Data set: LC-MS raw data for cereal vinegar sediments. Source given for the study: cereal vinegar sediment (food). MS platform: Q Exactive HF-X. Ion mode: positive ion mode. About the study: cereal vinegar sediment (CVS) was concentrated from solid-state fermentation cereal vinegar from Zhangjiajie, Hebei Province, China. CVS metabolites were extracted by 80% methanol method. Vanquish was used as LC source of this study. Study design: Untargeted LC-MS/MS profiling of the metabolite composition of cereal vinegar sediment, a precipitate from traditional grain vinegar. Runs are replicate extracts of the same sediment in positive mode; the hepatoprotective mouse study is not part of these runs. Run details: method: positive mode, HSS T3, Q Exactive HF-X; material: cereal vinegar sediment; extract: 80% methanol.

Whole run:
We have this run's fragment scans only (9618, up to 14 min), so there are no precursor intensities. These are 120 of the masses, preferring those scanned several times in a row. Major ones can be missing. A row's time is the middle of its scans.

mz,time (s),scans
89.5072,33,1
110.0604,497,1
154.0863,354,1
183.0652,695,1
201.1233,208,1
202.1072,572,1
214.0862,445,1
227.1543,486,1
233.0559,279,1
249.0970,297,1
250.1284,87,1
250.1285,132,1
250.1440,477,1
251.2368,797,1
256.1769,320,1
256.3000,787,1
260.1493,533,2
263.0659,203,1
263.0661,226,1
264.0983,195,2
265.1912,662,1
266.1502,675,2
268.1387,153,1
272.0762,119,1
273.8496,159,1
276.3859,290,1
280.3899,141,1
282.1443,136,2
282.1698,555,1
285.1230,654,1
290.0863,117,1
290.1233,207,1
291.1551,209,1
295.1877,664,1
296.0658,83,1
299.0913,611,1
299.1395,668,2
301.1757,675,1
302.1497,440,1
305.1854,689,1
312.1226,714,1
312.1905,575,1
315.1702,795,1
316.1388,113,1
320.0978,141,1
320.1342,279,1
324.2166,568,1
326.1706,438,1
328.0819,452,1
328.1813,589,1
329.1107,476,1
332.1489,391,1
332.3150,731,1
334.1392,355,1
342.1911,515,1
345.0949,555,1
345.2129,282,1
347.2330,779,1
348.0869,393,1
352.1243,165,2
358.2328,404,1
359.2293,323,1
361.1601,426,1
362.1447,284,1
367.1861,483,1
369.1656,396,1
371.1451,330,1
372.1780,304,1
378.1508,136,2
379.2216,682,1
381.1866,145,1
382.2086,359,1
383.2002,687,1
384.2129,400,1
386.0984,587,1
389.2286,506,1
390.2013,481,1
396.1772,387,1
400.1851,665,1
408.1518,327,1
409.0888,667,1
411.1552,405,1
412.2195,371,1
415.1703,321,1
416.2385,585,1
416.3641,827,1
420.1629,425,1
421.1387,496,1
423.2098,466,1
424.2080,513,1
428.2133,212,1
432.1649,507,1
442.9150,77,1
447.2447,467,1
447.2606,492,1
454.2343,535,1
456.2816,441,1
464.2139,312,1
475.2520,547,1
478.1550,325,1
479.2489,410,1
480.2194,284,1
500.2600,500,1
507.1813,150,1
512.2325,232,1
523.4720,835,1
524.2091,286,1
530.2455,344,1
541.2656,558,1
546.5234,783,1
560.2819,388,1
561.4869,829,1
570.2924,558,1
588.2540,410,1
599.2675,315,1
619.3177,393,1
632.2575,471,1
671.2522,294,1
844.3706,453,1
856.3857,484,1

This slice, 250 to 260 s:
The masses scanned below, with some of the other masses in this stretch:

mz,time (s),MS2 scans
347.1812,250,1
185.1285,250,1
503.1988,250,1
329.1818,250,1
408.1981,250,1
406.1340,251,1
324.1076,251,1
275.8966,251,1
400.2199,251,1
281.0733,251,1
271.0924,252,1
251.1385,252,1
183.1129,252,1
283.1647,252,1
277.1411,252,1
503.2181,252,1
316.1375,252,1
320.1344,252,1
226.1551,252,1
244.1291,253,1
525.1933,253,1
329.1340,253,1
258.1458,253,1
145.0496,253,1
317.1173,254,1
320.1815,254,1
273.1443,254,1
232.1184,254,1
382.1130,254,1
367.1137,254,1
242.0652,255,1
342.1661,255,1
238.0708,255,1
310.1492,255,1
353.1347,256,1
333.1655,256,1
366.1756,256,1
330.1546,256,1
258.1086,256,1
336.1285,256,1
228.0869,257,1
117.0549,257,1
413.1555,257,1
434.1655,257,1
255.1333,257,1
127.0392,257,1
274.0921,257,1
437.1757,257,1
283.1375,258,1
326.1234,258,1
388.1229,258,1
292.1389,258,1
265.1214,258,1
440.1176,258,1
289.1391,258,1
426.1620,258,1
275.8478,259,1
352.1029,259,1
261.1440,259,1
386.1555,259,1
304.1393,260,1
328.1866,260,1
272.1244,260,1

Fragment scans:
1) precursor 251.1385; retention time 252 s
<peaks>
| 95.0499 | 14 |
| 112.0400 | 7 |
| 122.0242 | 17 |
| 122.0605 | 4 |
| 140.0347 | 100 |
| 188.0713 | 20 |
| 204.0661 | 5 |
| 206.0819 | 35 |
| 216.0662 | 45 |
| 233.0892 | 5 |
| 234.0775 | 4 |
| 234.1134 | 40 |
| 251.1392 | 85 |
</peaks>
Tentative composition C13H19N2O3+.
Annotated peaks: 95.0499 C6H7O+; 112.0400 C5H6NO2+; 122.0242 C6H4NO2+; 122.0605 C7H8NO+; 140.0347 C6H6NO3+; 188.0713 C11H10NO2+; 206.0819 C11H12NO3+; 234.1134 C13H16NO3+; 251.1392 C13H19N2O3+ (precursor)

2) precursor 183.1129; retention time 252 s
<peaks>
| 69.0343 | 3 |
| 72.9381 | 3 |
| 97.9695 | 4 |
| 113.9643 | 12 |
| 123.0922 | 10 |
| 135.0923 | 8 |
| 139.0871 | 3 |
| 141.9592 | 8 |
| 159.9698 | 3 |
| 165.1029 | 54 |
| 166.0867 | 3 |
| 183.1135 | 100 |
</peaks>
Composition C9H15N2O2+; not identified further.
Annotated peaks: 69.0343 C4H5O+; 123.0922 C7H11N2+; 135.0923 C8H11N2+; 139.0871 C7H11N2O+; 165.1029 C9H13N2O+; 166.0867 C9H12NO2+; 183.1135 C9H15N2O2+ (precursor)

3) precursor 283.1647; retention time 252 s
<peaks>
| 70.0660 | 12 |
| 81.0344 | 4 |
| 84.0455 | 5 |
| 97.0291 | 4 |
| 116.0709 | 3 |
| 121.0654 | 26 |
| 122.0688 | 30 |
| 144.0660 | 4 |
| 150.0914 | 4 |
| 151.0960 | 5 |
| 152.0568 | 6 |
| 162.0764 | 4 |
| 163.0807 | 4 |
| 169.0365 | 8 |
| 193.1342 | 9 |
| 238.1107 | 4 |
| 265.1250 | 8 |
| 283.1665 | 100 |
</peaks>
Small ions: 144.0660 C6H10NO3+, 121.0654 C8H9O+, 116.0709 C5H10NO2+, 97.0291 C5H5O2+, 81.0344 C5H5O+, 70.0660 C4H8N+. Possible markers: 70.0660 (proline immonium). Formula candidates: C14H23N2O4+, score 0.20. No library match.

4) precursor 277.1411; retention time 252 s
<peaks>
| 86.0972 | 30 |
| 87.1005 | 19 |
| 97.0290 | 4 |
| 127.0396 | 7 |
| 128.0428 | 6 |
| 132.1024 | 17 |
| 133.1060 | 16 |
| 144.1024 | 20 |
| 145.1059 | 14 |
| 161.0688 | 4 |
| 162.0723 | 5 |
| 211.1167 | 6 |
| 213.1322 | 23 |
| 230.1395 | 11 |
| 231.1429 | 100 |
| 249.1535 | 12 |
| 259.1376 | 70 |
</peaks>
Small ions: 144.1024 C7H14NO2+, 132.1024 C6H14NO2+, 127.0396 C6H7O3+, 86.0972 C5H12N+. Possible markers: 86.0972 (leucine or isoleucine immonium). Formula: undetermined. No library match.

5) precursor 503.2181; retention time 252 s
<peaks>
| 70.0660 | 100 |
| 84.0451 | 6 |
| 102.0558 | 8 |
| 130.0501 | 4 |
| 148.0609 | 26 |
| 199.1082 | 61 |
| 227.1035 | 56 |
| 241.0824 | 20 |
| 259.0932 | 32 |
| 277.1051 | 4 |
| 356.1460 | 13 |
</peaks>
Tentative composition C20H32N5O10+. The selected precursor is its M+1 isotope peak.

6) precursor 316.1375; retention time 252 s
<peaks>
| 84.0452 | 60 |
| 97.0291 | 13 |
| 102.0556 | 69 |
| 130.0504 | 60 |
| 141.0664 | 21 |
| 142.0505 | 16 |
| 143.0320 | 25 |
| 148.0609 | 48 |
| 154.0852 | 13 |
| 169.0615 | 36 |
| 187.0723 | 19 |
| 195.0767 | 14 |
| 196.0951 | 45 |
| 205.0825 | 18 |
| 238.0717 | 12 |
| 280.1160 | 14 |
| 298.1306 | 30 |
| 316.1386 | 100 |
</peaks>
Mass differences fit C6H10O5 to 154.0852. Small ions: 169.0615 C7H9N2O3+, 141.0664 C6H9N2O2+, 130.0504 C5H8NO3+, 102.0556 C4H8NO2+, 97.0291 C5H5O2+, 84.0452 C4H6NO+. Possible markers: 84.0452 (glutamate or glutamine fragment). Formula candidates: C12H23NNaO7+, score 0.17. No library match.

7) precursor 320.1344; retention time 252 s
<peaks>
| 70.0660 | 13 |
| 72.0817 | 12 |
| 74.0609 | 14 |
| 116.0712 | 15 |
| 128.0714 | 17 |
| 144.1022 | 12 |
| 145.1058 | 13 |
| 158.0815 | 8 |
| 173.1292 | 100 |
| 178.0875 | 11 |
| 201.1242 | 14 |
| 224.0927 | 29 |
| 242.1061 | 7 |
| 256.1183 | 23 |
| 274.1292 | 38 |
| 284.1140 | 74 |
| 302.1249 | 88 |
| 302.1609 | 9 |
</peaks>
Ion C13H22NO8+, likely [M+H]+ of C13H21NO8; structure open. Class: Carboxylic acids and derivatives.
Annotated peaks: 70.0660 C4H8N+; 72.0817 C4H10N+; 74.0609 C3H8NO+; 116.0712 C5H10NO2+; 128.0714 C6H10NO2+; 144.1022 C7H14NO2+; 158.0815 C7H12NO3+; 178.0875 C10H12NO2+; 224.0927 C11H14NO4+; 256.1183 C12H18NO5+; 274.1292 C12H20NO6+; 284.1140 C13H18NO6+; 302.1249 C13H20NO7+

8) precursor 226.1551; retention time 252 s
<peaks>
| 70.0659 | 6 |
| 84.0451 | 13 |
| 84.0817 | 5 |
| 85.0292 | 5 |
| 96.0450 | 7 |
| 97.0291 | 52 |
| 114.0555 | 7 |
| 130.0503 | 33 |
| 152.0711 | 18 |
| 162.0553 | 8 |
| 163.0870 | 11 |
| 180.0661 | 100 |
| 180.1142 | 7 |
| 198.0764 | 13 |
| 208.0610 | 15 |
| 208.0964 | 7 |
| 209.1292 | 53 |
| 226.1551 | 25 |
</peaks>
Composition C11H20N3O2+; not identified further. Another ion of the same compound would help confirm this.

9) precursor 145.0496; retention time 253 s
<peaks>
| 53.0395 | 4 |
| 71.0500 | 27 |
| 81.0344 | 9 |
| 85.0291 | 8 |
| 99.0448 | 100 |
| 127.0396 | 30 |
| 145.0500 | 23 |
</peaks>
Composition C6H9O4+; not identified further.
Annotated peaks: 53.0395 C4H5+; 71.0500 C4H7O+; 81.0344 C5H5O+; 85.0291 C4H5O2+; 99.0448 C5H7O2+; 127.0396 C6H7O3+; 145.0500 C6H9O4+ (precursor)

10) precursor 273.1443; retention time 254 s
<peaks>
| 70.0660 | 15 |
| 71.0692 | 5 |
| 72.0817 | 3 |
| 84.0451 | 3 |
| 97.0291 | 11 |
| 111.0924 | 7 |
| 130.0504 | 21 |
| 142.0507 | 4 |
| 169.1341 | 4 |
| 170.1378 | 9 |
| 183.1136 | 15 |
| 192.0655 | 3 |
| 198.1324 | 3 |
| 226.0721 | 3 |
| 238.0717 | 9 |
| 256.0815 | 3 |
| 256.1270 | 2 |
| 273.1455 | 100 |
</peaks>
Composition C12H21N2O5+; not identified further.
Annotated peaks: 70.0660 C4H8N+; 72.0817 C4H10N+; 84.0451 C4H6NO+; 97.0291 C5H5O2+; 111.0924 C6H11N2+; 130.0504 C5H8NO3+; 142.0507 C6H8NO3+; 169.1341 C9H17N2O+; 183.1136 C9H15N2O2+; 192.0655 C10H10NO3+; 273.1455 C12H21N2O5+ (precursor)

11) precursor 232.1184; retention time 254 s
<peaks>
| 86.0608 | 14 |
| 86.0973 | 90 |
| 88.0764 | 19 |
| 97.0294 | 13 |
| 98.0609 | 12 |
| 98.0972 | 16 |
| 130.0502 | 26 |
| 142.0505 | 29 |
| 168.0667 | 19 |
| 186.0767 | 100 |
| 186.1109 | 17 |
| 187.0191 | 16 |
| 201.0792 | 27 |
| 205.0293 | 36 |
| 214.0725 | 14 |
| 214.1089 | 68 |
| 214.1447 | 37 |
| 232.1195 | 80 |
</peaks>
Composition C10H18NO5+; not identified further.
Annotated peaks: 86.0608 C4H8NO+; 86.0973 C5H12N+; 88.0764 C4H10NO+; 97.0294 C5H5O2+; 98.0609 C5H8NO+; 98.0972 C6H12N+; 130.0502 C5H8NO3+; 142.0505 C6H8NO3+; 168.0667 C8H10NO3+; 186.0767 C8H12NO4+; 214.1089 C10H16NO4+; 232.1195 C10H18NO5+ (precursor)

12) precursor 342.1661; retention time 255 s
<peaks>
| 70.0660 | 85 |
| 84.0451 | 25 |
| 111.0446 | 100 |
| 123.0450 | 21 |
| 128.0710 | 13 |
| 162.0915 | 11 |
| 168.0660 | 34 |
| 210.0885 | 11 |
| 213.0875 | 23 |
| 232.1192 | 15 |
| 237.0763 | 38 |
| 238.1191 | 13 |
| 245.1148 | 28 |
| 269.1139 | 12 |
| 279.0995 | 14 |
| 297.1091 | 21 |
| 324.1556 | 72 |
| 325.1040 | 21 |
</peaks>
Mass differences fit C2H7N to 297.1091. Small ions: 168.0660 C8H10NO3+, 128.0710 C6H10NO2+, 123.0450 C7H7O2+, 111.0446 C6H7O2+, 84.0451 C4H6NO+, 70.0660 C4H8N+. Possible markers: 84.0451 (glutamate or glutamine fragment), 70.0660 (proline immonium). Formula: undetermined. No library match.

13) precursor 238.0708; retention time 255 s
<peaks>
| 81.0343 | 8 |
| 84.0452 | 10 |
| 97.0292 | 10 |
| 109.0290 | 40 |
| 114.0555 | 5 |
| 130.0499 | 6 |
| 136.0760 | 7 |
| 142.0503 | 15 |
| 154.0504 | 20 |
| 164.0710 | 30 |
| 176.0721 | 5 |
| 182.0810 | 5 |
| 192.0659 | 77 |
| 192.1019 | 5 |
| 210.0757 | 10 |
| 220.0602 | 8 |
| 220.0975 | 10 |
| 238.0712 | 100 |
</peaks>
Composition C11H12NO5+; not identified further. Class: Carboxylic acids and derivatives.
Annotated peaks: 81.0343 C5H5O+; 84.0452 C4H6NO+; 97.0292 C5H5O2+; 109.0290 C6H5O2+; 114.0555 C5H8NO2+; 130.0499 C5H8NO3+; 136.0760 C8H10NO+; 142.0503 C6H8NO3+; 154.0504 C7H8NO3+; 164.0710 C9H10NO2+; 176.0721 C10H10NO2+; 182.0810 C9H12NO3+; 192.0659 C10H10NO3+; 238.0712 C11H12NO5+ (precursor)

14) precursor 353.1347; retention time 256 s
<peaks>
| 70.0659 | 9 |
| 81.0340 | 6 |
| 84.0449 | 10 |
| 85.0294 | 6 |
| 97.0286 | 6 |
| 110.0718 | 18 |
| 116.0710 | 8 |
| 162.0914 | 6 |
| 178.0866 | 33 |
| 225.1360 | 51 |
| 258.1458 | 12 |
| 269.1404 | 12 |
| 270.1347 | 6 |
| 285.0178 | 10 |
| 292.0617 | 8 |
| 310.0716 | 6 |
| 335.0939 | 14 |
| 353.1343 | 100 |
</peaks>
Small ions: 116.0710 C5H10NO2+, 110.0718 C5H8N3+, 97.0286 C5H5O2+, 85.0294 C4H5O2+, 84.0449 C4H6NO+, 81.0340 C5H5O+, 70.0659 C4H8N+. Possible markers: 110.0718 (histidine immonium), 84.0449 (glutamate or glutamine fragment), 70.0659 (proline immonium). Formula: undetermined. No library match.

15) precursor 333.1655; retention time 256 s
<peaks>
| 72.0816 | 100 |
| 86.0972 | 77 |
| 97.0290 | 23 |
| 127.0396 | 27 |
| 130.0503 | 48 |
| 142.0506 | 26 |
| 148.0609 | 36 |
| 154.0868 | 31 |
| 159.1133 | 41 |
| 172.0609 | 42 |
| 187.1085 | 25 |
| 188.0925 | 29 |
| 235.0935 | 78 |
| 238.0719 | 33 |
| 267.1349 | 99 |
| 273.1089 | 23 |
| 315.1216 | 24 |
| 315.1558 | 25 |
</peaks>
Composition C14H25N2O7+; not identified further. Another ion of the same compound would help confirm this.
Annotated peaks: 72.0816 C4H10N+; 86.0972 C5H12N+; 97.0290 C5H5O2+; 127.0396 C6H7O3+; 130.0503 C5H8NO3+; 142.0506 C6H8NO3+; 148.0609 C5H10NO4+; 154.0868 C8H12NO2+; 159.1133 C7H15N2O2+; 172.0609 C7H10NO4+; 187.1085 C8H15N2O3+; 188.0925 C8H14NO4+; 235.0935 C8H15N2O6+; 238.0719 C11H12NO5+; 267.1349 C13H19N2O4+; 273.1089 C11H17N2O6+; 315.1558 C14H23N2O6+

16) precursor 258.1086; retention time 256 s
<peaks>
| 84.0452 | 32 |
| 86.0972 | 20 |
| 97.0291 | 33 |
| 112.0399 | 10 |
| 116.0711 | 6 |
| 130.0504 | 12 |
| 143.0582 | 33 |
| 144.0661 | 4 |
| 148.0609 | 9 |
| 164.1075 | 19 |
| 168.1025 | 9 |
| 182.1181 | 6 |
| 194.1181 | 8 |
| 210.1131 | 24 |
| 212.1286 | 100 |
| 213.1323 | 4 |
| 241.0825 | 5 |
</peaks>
Tentative composition C10H16N3O5+.

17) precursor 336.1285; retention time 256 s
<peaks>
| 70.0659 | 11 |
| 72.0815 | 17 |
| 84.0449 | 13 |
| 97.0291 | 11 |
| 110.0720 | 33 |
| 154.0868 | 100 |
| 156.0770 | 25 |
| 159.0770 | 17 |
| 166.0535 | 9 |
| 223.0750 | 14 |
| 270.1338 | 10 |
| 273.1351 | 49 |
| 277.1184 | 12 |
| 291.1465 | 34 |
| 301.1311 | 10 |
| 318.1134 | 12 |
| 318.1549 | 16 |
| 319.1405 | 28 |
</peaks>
Small ions: 159.0770 C6H11N2O3+, 156.0770 C6H10N3O2+, 154.0868 C8H12NO2+, 110.0720 C5H8N3+, 97.0291 C5H5O2+, 84.0449 C4H6NO+, 72.0815 C4H10N+, 70.0659 C4H8N+. Possible markers: 110.0720 (histidine immonium). Formula: undetermined. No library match.

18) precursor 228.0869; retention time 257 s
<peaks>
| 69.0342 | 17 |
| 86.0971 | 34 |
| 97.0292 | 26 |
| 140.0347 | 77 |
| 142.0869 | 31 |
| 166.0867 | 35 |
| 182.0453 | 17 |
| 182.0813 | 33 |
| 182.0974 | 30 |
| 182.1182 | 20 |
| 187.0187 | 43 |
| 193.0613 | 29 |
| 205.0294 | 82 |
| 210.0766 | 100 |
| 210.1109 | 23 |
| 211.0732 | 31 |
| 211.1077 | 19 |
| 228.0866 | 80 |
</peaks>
Ion C10H14NO5+, likely [M+H]+ of C10H13NO5; structure open.
Annotated peaks: 69.0342 C4H5O+; 97.0292 C5H5O2+; 140.0347 C6H6NO3+; 142.0869 C7H12NO2+; 166.0867 C9H12NO2+; 182.0453 C8H8NO4+; 182.0813 C9H12NO3+; 210.0766 C10H12NO4+; 228.0866 C10H14NO5+ (precursor)

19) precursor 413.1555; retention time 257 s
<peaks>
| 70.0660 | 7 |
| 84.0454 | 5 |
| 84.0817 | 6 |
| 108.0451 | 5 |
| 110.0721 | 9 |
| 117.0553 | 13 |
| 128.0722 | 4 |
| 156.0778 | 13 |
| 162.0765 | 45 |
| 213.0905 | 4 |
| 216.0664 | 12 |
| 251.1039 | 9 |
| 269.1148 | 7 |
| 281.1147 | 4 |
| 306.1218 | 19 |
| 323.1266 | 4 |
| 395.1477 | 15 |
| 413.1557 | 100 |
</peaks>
Tentative composition C18H25N2O9+. Another ion of the same compound would help confirm this.
Annotated peaks: 70.0660 C4H8N+; 84.0454 C4H6NO+; 84.0817 C5H10N+; 108.0451 C6H6NO+; 117.0553 C5H9O3+; 128.0722 C6H10NO2+; 162.0765 C6H12NO4+; 216.0664 C12H10NO3+; 251.1039 C12H15N2O4+; 269.1148 C12H17N2O5+; 281.1147 C13H17N2O5+; 306.1218 C15H18N2O5+•; 395.1477 C18H23N2O8+; 413.1557 C18H25N2O9+ (precursor)

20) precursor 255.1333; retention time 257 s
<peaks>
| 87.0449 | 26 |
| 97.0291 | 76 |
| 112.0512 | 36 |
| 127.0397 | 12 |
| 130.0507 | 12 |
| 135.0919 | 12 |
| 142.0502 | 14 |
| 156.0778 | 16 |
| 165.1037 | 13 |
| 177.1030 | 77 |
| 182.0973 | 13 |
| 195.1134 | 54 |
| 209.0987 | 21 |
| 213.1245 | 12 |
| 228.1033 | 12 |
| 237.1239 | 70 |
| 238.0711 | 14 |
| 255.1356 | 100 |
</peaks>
Tentative composition C12H19N2O4+. Another ion of the same compound would help confirm this.
Annotated peaks: 87.0449 C4H7O2+; 97.0291 C5H5O2+; 127.0397 C6H7O3+; 130.0507 C5H8NO3+; 135.0919 C8H11N2+; 142.0502 C6H8NO3+; 165.1037 C9H13N2O+; 177.1030 C10H13N2O+; 195.1134 C10H15N2O2+; 213.1245 C10H17N2O3+; 237.1239 C12H17N2O3+; 255.1356 C12H19N2O4+ (precursor)

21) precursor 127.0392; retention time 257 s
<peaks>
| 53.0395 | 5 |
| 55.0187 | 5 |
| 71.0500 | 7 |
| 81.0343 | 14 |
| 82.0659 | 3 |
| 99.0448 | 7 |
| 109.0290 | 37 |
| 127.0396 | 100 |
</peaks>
Composition C6H7O3+; not identified further. May be an in-source fragment.
Annotated peaks: 53.0395 C4H5+; 55.0187 C3H3O+; 71.0500 C4H7O+; 81.0343 C5H5O+; 99.0448 C5H7O2+; 109.0290 C6H5O2+; 127.0396 C6H7O3+ (precursor)

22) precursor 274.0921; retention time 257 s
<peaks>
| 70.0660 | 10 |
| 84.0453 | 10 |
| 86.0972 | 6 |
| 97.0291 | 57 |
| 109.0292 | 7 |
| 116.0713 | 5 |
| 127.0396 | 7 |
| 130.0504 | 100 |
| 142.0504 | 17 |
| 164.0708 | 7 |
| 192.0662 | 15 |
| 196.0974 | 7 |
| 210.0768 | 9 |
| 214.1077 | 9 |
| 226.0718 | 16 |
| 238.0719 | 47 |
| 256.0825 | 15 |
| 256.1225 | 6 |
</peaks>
Composition C11H16NO7+; not identified further. Class: Carboxylic acids and derivatives.
Annotated peaks: 70.0660 C4H8N+; 84.0453 C4H6NO+; 86.0972 C5H12N+; 97.0291 C5H5O2+; 109.0292 C6H5O2+; 116.0713 C5H10NO2+; 127.0396 C6H7O3+; 130.0504 C5H8NO3+; 142.0504 C6H8NO3+; 164.0708 C9H10NO2+; 192.0662 C10H10NO3+; 196.0974 C10H14NO3+; 210.0768 C10H12NO4+; 226.0718 C10H12NO5+; 238.0719 C11H12NO5+; 256.0825 C11H14NO6+
Structure candidates for C11H17NO8 [M+H-H2O]+, most likely first: N-Fructosyl pyroglutamate, O=C(O)C1CCC(=O)N1CC1(O)OC(CO)C(O)C1O (12%); O=C(O)C1CCC(=O)N1CC1(O)OCC(O)C(O)C1O (7%); O=C(CN1C(=O)CCC1C(=O)O)C(O)C(O)C(O)CO (4%); not listed (77%)

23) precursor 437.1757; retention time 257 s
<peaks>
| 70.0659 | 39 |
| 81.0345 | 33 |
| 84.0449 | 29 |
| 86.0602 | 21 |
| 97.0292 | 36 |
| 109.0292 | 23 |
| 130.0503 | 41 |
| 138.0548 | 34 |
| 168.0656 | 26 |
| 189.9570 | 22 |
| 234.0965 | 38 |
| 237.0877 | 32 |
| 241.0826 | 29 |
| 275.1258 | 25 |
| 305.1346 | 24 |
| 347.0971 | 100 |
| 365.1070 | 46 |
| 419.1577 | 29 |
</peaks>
Tentative composition C17H29N2O11+. Another ion of the same compound would help confirm this.
Annotated peaks: 70.0659 C4H8N+; 81.0345 C5H5O+; 84.0449 C4H6NO+; 86.0602 C4H8NO+; 97.0292 C5H5O2+; 109.0292 C6H5O2+; 130.0503 C5H8NO3+; 138.0548 C7H8NO2+; 168.0656 C8H10NO3+; 237.0877 C11H13N2O4+; 241.0826 C10H13N2O5+; 275.1258 C11H19N2O6+; 305.1346 C12H21N2O7+

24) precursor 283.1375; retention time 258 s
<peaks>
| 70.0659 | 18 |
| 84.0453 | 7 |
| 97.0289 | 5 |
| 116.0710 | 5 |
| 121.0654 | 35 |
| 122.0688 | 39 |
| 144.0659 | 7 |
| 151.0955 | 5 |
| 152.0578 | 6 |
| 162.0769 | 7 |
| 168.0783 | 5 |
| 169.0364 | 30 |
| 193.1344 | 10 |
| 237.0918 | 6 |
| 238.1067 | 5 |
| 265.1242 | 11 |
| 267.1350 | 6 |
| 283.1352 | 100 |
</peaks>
Mass differences fit C5H8O4 to 151.0955. Small ions: 162.0769 C6H12NO4+, 144.0659 C6H10NO3+, 121.0654 C8H9O+, 116.0710 C5H10NO2+, 97.0289 C5H5O2+, 84.0453 C4H6NO+, 70.0659 C4H8N+. Possible markers: 84.0453 (glutamate or glutamine fragment), 70.0659 (proline immonium). Formula candidates: C10H20N4NaO4+, score 0.09. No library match.

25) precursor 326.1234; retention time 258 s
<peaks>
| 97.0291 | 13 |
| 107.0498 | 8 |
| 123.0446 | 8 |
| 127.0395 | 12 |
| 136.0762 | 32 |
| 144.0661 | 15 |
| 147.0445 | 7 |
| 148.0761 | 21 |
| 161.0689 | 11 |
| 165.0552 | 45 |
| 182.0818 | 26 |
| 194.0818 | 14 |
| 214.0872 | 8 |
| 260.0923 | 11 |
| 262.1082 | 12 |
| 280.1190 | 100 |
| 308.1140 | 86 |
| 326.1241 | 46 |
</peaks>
Likely N-Fructosyl tyrosine, O=C(O)C(Cc1ccc(O)cc1)NCC1(O)OC(CO)C(O)C1O or a close isomer (C15H21NO8, [M+H-H2O]+). Class: Carboxylic acids and derivatives.
Annotated peaks: 97.0291 C5H5O2+; 107.0498 C7H7O+; 123.0446 C7H7O2+; 127.0395 C6H7O3+; 136.0762 C8H10NO+; 144.0661 C6H10NO3+; 147.0445 C9H7O2+; 148.0761 C9H10NO+; 165.0552 C9H9O3+; 182.0818 C9H12NO3+; 194.0818 C10H12NO3+; 214.0872 C13H12NO2+; 260.0923 C14H14NO4+; 262.1082 C14H16NO4+; 280.1190 C14H18NO5+; 308.1140 C15H18NO6+; 326.1241 C15H20NO7+ (precursor)
Structure candidates for C15H21NO8 [M+H-H2O]+, most likely first: N-Fructosyl tyrosine, O=C(O)C(Cc1ccc(O)cc1)NCC1(O)OC(CO)C(O)C1O (25%); N-(1-deoxy-fructopyranos-1-yl)-tyrosine betaine, O=C(O)C(Cc1ccc(O)cc1)NCC1(O)OCC(O)C(O)C1O (12%); O=C(O)C(Cc1ccc(O)cc1)NCC(=O)C(O)C(O)C(O)CO (8%); O=C(O)C(Cc1ccc(O)cc1)NC1(CO)OC(CO)C(O)C1O (7%); not listed (48%)

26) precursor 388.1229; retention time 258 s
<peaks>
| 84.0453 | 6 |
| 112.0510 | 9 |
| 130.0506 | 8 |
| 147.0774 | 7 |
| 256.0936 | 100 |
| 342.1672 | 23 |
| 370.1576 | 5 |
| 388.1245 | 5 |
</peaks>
Small ions: 147.0774 C5H11N2O3+, 130.0506 C5H8NO3+, 112.0510 C4H6N3O+, 84.0453 C4H6NO+. Formula: undetermined. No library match.

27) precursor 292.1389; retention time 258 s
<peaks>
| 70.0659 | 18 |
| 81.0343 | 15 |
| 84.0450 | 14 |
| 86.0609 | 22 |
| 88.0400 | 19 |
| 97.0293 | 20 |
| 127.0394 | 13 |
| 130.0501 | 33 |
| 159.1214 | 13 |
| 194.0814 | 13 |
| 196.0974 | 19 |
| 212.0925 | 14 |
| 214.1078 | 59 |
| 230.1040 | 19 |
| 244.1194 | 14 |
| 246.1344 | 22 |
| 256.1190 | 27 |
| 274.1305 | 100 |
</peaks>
Ion C12H22NO7+, likely [M+H]+ of C12H21NO7; structure open.
Annotated peaks: 70.0659 C4H8N+; 81.0343 C5H5O+; 84.0450 C4H6NO+; 86.0609 C4H8NO+; 88.0400 C3H6NO2+; 97.0293 C5H5O2+; 127.0394 C6H7O3+; 130.0501 C5H8NO3+; 194.0814 C10H12NO3+; 196.0974 C10H14NO3+; 212.0925 C10H14NO4+; 214.1078 C10H16NO4+; 230.1040 C10H16NO5+; 244.1194 C11H18NO5+; 246.1344 C11H20NO5+; 256.1190 C12H18NO5+; 274.1305 C12H20NO6+

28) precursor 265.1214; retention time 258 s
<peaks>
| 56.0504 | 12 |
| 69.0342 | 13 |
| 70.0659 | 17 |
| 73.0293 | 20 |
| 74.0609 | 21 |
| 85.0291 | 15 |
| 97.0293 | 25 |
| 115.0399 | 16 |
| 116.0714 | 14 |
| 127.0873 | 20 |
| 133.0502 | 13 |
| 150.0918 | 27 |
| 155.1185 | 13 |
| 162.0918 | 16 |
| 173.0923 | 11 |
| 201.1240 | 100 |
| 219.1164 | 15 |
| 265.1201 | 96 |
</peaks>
Mass differences fit CH2O2 to 219.1164. Formula candidates: C10H21N2O4S+, score 0.83. Top candidate: [M+H]+ of C10H20N2O4S. Under C10H21N2O4S+: fragment formulas: 219.1164 C9H19N2O2S+, 201.1240 C9H17N2O3+, 173.0923 C7H13N2O3+, 162.0918 C10H12NO+, 155.1185 C8H15N2O+, 150.0918 C9H12NO+, 133.0502 C5H9O4+, 127.0873 C6H11N2O+, 116.0714 C5H10NO2+, 115.0399 C5H7O3+, 97.0293 C5H5O2+, 85.0291 C4H5O2+, 74.0609 C3H8NO+, 73.0293 C3H5O2+, 70.0659 C4H8N+, 69.0342 C4H5O+, 56.0504 C3H6N+. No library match.

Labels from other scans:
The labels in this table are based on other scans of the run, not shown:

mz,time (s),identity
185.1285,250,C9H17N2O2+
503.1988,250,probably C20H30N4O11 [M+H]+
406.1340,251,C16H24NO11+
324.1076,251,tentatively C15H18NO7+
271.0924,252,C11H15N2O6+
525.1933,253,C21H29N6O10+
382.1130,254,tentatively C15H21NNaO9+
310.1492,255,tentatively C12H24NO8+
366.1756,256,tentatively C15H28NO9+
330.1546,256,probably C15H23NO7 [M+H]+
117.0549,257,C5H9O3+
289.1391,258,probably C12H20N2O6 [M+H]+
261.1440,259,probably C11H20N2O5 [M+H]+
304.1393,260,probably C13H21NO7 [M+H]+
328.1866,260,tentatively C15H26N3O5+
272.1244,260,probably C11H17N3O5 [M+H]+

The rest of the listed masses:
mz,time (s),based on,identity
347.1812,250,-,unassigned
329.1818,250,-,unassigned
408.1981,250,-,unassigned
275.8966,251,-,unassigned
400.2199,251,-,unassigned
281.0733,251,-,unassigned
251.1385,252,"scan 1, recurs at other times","tentatively C13H19N2O3+ (perhaps background, or a peak's tail)"
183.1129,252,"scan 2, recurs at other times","C9H15N2O2+ (perhaps background, or a peak's tail)"
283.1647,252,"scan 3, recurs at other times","unassigned (perhaps background, or a peak's tail)"
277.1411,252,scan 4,unassigned
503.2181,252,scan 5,perhaps an isotope peak of C20H32N5O10+
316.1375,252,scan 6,unassigned
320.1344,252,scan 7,probably C13H21NO8 [M+H]+
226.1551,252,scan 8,probably C11H20N3O2+
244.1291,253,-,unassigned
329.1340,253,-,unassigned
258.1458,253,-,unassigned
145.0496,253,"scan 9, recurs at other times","C6H9O4+ (perhaps background, or a peak's tail)"
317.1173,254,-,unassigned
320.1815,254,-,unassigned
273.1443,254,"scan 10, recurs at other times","C12H21N2O5+ (perhaps background, or a peak's tail)"
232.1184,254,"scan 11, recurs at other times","C10H18NO5+ (perhaps background, or a peak's tail)"
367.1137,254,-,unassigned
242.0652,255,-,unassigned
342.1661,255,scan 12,unassigned
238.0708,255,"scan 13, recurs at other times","C11H12NO5+ (perhaps background, or a peak's tail)"
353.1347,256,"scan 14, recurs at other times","unassigned (perhaps background, or a peak's tail)"
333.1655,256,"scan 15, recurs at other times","probably C14H25N2O7+ (perhaps background, or a peak's tail)"
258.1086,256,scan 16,tentatively C10H16N3O5+
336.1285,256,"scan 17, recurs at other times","unassigned (perhaps background, or a peak's tail)"
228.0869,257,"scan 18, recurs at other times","probably C10H13NO5 [M+H]+ (perhaps background, or a peak's tail)"
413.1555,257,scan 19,tentatively C18H25N2O9+
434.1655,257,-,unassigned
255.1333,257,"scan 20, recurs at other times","tentatively C12H19N2O4+ (perhaps background, or a peak's tail)"
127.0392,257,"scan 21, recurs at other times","C6H7O3+ (perhaps background, or a peak's tail)"
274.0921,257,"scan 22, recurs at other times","C11H16NO7+ (perhaps background, or a peak's tail)"
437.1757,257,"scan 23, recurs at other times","tentatively C17H29N2O11+ (perhaps background, or a peak's tail)"
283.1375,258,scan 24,unassigned
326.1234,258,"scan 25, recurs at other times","likely N-Fructosyl tyrosine or an isomer, C15H21NO8 [M+H-H2O]+ (perhaps background, or a peak's tail)"
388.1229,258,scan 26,unassigned
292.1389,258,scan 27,probably C12H21NO7 [M+H]+
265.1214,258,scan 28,unassigned
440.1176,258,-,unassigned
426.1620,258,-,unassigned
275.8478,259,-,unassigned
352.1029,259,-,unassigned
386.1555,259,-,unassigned